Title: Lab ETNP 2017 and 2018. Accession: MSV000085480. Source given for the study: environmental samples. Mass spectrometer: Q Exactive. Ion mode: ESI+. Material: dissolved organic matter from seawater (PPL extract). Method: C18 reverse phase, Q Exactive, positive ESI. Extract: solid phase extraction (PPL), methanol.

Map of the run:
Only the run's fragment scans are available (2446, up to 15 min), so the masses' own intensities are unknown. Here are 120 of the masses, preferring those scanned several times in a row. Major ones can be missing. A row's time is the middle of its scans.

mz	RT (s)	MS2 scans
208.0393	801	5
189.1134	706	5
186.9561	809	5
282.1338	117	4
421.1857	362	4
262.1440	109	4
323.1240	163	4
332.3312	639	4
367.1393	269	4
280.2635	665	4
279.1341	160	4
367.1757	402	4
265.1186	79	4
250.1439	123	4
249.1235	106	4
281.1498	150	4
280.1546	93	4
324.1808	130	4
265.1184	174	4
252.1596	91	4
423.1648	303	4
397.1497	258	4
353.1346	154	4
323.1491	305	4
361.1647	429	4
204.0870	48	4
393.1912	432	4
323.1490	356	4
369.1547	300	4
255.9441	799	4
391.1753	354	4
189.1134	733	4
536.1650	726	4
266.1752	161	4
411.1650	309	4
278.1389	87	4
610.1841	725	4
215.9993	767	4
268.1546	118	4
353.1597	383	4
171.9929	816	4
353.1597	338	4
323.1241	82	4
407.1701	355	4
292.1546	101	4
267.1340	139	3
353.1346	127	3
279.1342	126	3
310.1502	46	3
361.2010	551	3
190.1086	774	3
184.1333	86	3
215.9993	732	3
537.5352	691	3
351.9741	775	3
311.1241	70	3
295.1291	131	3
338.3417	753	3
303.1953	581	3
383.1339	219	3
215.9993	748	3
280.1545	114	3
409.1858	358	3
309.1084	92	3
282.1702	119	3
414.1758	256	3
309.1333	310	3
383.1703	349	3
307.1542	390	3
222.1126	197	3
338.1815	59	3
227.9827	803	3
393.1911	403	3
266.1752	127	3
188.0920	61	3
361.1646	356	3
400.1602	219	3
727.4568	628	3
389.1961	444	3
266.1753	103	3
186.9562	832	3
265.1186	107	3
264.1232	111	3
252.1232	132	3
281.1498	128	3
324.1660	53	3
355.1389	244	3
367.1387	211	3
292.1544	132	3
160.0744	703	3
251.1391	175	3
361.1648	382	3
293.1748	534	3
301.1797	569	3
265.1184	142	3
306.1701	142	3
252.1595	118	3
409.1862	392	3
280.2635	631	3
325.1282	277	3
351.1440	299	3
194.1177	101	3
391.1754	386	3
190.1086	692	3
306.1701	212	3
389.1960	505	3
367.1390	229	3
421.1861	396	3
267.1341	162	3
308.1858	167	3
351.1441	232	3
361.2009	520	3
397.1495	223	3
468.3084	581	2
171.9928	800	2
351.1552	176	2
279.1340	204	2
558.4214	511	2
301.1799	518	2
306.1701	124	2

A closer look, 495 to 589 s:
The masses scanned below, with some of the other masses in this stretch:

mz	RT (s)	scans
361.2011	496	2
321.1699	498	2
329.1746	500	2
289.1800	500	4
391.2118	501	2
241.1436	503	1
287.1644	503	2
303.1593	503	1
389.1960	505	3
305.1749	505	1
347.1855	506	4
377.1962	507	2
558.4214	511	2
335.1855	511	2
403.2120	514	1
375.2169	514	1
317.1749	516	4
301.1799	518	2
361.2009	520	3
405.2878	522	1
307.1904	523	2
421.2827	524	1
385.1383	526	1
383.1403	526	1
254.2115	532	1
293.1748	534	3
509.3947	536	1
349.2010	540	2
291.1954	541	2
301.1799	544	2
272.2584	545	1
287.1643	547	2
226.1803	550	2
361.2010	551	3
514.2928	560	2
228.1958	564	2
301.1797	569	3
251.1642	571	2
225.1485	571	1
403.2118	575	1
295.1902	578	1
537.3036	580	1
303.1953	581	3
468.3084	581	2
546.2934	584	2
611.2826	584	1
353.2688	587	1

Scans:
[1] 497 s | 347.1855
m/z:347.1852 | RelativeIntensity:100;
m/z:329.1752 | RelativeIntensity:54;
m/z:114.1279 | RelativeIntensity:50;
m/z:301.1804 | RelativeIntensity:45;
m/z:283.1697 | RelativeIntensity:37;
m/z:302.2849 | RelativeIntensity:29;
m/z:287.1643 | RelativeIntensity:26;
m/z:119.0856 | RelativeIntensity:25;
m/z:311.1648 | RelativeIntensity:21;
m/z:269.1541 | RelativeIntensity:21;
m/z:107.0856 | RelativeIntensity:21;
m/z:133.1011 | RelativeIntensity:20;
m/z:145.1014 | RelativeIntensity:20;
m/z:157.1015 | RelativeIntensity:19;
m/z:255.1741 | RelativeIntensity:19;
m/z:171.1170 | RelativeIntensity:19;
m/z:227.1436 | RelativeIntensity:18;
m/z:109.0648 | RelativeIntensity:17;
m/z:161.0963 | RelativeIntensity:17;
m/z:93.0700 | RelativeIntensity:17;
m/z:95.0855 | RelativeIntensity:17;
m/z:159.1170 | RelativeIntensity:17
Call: Composition C20H27O5+; not identified further. Estimated probability 1.00.

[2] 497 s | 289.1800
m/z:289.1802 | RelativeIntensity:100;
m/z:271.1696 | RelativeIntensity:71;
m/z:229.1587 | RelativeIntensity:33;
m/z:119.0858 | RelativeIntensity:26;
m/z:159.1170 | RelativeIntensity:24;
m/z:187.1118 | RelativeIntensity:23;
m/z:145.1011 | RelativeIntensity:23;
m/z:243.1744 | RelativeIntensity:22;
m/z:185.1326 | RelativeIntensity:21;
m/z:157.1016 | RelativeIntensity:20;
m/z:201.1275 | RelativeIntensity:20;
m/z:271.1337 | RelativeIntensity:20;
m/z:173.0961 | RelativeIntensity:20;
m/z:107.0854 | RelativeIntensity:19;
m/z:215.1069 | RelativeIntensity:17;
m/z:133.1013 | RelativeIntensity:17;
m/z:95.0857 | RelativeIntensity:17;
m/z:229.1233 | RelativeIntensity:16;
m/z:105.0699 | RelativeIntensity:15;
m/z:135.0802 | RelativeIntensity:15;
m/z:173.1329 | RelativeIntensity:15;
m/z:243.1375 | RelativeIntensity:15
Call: Composition C18H25O3+; not identified further. Estimated probability 1.00.

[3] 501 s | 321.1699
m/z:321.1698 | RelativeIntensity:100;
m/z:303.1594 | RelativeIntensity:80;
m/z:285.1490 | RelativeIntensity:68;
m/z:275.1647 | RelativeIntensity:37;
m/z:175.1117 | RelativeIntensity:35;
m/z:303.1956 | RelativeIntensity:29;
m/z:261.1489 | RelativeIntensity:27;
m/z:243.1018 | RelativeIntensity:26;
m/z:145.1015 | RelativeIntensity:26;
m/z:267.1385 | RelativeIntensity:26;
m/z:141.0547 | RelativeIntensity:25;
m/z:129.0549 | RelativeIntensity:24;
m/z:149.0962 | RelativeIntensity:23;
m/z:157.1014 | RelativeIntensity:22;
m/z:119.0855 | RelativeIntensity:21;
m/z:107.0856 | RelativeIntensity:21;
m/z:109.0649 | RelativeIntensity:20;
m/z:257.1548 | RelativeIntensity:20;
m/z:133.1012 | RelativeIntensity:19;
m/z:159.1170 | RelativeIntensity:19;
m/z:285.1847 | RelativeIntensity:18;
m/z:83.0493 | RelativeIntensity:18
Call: Composition C18H25O5+; not identified further. Estimated probability 1.00.

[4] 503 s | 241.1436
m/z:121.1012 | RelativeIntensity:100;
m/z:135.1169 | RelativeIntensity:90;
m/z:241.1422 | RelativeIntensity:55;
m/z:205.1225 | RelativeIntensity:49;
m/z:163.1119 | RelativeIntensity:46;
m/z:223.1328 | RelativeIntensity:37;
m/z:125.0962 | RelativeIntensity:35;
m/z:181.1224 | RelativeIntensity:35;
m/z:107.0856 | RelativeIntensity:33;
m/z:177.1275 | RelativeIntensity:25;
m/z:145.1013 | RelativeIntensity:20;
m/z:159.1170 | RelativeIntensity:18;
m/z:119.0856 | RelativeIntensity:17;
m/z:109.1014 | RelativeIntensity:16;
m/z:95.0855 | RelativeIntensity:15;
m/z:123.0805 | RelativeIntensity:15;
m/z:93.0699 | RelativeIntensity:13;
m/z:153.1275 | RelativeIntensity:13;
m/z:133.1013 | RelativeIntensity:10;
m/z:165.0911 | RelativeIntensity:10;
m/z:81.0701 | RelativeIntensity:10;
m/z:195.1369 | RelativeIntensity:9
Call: C13H21O4+; most likely C13H20O4 as [M+H]+. No structure assigned. Estimated probability 0.96.

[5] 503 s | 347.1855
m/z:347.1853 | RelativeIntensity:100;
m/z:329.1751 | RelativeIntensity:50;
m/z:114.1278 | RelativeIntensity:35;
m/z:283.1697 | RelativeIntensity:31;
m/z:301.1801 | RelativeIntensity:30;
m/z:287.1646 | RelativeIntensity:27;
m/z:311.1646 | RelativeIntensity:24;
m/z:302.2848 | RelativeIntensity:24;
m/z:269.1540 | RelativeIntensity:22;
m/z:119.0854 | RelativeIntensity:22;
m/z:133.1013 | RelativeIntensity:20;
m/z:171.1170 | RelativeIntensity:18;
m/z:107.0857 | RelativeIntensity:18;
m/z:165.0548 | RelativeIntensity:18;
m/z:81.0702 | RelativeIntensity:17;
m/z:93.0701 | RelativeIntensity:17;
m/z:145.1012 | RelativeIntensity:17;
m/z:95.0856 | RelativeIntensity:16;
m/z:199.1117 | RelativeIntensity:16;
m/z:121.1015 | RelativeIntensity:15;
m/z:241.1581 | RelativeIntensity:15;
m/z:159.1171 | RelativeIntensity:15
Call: Composition C20H27O5+; not identified further. Estimated probability 1.00.

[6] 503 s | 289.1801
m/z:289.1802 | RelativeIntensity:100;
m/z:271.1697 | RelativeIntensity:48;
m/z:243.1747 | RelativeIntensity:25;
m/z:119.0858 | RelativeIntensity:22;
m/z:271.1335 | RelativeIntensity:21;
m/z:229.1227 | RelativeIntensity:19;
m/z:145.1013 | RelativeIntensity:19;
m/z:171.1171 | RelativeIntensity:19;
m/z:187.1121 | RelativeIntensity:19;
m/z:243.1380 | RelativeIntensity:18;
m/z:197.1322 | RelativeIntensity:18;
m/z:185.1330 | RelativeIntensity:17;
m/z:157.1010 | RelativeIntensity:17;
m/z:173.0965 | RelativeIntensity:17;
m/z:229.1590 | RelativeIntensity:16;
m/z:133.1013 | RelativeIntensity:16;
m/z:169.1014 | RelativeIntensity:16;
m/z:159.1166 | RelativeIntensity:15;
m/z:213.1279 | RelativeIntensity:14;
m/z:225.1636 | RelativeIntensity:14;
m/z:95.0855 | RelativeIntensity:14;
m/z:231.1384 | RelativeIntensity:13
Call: Composition C18H25O3+; not identified further. Estimated probability 0.98.

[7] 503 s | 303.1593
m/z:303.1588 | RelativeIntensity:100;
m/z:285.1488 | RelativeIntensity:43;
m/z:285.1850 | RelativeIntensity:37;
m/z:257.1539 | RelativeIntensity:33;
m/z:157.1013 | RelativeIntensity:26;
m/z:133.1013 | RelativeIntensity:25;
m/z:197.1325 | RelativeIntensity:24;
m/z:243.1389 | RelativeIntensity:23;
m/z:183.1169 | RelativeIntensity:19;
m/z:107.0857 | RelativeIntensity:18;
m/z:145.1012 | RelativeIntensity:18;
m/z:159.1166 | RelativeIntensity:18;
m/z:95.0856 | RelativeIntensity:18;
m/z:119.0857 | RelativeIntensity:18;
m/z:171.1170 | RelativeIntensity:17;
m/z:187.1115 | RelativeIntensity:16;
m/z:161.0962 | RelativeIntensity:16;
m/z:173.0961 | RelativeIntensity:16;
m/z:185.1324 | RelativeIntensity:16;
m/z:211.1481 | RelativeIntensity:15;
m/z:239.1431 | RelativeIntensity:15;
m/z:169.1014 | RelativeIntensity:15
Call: Composition C18H23O4+; not identified further. Estimated probability 0.99.

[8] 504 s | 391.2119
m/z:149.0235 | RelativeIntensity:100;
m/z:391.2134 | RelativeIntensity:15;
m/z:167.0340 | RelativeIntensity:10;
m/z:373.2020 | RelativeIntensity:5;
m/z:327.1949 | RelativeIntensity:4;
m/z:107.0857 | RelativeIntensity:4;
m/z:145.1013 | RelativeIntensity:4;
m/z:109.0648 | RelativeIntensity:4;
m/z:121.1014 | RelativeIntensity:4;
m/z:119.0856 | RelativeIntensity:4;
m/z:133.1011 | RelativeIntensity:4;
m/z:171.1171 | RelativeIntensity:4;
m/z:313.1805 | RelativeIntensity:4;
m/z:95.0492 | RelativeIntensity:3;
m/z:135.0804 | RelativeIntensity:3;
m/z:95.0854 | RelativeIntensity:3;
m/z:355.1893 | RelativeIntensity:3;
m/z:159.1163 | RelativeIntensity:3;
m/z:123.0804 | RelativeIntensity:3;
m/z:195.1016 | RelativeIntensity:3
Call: Composition C22H31O6+; not identified further. Estimated probability 1.00.

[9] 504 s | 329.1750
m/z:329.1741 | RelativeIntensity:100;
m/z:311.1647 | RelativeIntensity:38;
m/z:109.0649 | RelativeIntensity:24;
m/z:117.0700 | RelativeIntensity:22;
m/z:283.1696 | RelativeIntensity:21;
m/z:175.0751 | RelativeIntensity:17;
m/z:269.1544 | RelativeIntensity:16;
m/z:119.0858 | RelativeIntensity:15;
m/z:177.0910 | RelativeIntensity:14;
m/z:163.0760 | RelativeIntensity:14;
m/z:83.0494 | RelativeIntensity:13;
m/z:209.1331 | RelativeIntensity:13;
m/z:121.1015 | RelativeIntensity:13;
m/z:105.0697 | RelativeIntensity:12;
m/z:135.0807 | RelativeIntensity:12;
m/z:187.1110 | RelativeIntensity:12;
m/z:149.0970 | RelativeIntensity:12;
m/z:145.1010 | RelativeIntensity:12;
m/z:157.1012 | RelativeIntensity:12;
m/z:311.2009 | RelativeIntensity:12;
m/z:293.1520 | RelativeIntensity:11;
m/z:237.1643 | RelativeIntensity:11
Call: Composition C20H25O4+; not identified further. Estimated probability 1.00.

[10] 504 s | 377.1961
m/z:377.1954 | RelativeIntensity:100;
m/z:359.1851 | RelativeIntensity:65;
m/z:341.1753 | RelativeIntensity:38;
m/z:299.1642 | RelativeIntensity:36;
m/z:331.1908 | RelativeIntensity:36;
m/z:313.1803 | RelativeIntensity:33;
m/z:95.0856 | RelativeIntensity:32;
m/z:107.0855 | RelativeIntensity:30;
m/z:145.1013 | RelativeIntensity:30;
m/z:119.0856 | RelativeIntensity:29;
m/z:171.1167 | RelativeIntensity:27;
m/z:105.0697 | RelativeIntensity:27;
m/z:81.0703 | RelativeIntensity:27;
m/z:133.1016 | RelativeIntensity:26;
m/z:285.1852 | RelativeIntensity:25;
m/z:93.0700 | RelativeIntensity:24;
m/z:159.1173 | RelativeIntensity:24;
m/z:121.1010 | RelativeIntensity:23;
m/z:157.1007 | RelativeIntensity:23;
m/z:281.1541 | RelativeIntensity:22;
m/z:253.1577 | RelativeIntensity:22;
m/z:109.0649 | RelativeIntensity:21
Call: C21H29O6+; most likely C21H28O6 as [M+H]+. No structure assigned. Estimated probability 0.90. Likely class: Prenol lipids.

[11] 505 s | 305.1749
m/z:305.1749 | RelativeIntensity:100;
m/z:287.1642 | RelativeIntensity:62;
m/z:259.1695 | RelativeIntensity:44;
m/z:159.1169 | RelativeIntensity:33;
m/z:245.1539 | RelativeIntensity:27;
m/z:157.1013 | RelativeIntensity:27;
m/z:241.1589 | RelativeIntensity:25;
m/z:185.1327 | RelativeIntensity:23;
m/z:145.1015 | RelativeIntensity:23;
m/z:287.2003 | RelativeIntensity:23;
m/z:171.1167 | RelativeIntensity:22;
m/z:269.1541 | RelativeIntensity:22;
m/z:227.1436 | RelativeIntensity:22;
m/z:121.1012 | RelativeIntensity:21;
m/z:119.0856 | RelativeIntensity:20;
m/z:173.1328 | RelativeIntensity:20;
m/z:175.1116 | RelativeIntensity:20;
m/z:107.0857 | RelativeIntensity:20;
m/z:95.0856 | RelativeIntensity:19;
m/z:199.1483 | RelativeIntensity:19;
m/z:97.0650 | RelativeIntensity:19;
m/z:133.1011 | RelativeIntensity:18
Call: Composition C18H25O4+; not identified further. Estimated probability 1.00.

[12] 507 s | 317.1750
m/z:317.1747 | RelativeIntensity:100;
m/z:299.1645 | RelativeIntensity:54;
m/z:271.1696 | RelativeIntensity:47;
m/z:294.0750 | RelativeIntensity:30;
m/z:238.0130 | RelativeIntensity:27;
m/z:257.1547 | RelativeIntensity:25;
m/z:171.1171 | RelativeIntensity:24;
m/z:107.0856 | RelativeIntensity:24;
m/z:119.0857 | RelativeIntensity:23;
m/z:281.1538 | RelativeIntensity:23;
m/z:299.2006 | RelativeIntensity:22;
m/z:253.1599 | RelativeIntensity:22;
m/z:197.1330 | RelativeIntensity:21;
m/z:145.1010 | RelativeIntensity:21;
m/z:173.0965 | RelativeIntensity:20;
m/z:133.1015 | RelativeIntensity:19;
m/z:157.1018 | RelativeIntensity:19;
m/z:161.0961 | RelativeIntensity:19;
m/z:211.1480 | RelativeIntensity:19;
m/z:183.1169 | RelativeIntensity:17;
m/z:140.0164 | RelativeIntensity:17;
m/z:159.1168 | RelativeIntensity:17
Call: Composition C19H25O4+; not identified further. Estimated probability 1.00.

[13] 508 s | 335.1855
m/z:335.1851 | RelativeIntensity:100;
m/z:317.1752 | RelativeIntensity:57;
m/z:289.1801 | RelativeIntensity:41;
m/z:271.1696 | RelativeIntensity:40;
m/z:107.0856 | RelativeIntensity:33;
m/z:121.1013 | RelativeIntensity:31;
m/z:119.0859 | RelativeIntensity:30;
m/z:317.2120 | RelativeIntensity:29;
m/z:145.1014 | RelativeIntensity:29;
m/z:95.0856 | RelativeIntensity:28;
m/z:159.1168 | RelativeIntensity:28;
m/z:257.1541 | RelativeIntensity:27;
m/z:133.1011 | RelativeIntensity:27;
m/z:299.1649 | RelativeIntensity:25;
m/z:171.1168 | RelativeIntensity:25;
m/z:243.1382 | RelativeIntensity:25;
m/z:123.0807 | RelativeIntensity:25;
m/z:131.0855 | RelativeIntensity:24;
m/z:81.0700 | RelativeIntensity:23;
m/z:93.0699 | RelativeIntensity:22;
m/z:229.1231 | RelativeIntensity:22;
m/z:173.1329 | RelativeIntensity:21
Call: Composition C19H27O5+; not identified further. Estimated probability 0.99.

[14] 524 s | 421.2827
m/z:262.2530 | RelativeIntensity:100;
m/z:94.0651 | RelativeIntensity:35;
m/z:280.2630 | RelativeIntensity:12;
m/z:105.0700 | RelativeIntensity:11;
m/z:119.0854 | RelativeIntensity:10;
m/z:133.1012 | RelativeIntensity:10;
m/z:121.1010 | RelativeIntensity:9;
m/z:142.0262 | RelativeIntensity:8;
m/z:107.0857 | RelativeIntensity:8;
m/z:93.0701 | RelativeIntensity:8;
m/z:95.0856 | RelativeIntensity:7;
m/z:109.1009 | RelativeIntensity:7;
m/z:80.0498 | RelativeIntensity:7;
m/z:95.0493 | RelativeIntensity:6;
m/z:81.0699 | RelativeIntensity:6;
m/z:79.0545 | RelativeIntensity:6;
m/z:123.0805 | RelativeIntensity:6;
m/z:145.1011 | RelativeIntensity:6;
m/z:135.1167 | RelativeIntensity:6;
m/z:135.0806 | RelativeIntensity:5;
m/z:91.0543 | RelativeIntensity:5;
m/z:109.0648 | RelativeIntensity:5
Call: C20H42N2O5P+; most likely C20H41N2O5P as [M+H]+. No structure assigned. Estimated probability 0.94.
Chance of each structure for C20H41N2O5P [M+H]+:
  0.16 CCCCCCCCCC=CCCC=CC(O)C(N)COP(=O)(O)OCCN (in silico)
  0.84 other

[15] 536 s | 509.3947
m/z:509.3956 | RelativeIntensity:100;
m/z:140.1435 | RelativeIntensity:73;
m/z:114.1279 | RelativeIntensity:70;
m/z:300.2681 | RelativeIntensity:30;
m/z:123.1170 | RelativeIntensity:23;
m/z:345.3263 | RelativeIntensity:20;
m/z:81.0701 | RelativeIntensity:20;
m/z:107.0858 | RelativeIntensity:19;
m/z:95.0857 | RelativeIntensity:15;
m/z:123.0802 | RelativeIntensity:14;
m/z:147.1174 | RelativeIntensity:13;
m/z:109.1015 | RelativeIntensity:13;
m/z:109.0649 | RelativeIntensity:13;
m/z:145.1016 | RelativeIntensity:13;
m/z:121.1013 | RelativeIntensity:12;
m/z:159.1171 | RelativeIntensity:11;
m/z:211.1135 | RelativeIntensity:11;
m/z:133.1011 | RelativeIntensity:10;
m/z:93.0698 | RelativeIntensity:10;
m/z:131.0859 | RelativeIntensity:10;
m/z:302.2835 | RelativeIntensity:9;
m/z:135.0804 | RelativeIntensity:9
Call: Ion formula probably C29H53N2O5+. Estimated probability 0.79.
Chance of each structure for C29H49NO5 [M+NH4]+:
  0.45 Lipstatin, CCCCCC=CCC=CCC(CC1OC(=O)C1CCCCCC)OC(=O)C(CC(C)C)NC=O
  0.05 CCCCCC=CCC=CCC(CC1OC(=O)C1CCCCCC)OC(=O)C(NC=O)C(C)CC
  0.50 other

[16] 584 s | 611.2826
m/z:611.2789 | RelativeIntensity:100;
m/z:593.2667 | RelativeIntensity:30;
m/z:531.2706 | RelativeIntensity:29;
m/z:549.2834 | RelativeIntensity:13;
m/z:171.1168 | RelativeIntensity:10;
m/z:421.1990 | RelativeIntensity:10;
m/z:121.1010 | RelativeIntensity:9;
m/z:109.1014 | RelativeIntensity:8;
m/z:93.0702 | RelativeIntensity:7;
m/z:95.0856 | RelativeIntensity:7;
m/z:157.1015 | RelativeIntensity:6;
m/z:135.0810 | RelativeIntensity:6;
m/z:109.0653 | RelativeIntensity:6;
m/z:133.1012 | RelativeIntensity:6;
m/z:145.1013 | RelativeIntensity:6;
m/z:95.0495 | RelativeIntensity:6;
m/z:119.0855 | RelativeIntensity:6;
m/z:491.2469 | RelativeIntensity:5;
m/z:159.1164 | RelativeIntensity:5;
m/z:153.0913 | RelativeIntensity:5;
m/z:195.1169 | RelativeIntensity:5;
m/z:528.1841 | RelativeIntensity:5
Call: Fragments with one fitting formula: 171.1168 C13H15+, 121.1010 C9H13+, 109.1014 C8H13+, 95.0856 C7H11+, 93.0702 C7H9+. No formula scored well. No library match.

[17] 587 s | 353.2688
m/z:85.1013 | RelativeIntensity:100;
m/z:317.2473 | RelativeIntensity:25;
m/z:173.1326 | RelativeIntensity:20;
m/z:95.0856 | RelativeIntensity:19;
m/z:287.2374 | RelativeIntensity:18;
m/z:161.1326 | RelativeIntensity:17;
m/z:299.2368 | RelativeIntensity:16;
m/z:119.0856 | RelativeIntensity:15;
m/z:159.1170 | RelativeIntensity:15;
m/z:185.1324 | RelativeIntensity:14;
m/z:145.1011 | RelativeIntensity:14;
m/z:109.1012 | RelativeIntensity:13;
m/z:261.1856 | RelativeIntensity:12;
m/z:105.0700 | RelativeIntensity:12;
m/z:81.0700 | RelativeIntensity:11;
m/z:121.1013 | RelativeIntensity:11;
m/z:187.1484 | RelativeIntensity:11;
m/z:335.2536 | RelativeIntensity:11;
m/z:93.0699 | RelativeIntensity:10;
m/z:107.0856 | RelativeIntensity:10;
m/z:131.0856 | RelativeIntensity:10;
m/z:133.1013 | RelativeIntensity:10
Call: Neutral losses: 2 H2O to 317.2473, 3 H2O to 299.2368. C21H37O4+; most likely C21H36O4 as [M+H]+. No structure assigned. Estimated probability 0.88.

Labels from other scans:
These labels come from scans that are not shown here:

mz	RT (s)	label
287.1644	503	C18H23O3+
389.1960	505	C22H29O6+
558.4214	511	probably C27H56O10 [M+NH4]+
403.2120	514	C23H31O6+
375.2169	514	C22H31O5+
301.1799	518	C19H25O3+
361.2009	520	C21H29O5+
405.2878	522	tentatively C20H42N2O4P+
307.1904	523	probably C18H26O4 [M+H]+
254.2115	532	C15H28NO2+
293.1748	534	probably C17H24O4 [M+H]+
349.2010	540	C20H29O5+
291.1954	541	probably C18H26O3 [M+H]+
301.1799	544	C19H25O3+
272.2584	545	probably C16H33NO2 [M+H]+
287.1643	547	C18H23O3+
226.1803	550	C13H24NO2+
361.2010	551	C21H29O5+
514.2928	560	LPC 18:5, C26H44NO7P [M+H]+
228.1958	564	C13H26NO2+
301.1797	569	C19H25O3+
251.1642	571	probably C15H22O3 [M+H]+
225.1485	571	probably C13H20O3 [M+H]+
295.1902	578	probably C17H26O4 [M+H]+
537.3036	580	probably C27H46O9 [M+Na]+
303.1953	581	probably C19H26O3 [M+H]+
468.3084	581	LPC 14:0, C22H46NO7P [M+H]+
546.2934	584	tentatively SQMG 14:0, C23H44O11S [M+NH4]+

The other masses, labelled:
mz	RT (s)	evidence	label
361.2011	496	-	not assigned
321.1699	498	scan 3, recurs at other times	C18H25O5+ (perhaps background, or a peak's tail)
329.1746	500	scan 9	C20H25O4+
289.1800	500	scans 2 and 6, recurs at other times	C18H25O3+ (perhaps background, or a peak's tail)
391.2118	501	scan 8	C22H31O6+
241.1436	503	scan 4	probably C13H20O4 [M+H]+
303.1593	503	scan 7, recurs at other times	C18H23O4+ (perhaps background, or a peak's tail)
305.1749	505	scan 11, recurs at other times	C18H25O4+ (perhaps background, or a peak's tail)
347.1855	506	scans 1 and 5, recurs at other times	C20H27O5+ (perhaps background, or a peak's tail)
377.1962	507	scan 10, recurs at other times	probably C21H28O6 [M+H]+ (perhaps background, or a peak's tail)
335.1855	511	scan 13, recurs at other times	C19H27O5+ (perhaps background, or a peak's tail)
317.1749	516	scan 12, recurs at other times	C19H25O4+ (perhaps background, or a peak's tail)
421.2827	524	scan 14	probably C20H41N2O5P [M+H]+
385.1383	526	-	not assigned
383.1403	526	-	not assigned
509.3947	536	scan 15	tentatively C29H53N2O5+
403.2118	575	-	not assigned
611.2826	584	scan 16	not assigned
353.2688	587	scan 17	probably C21H36O4 [M+H]+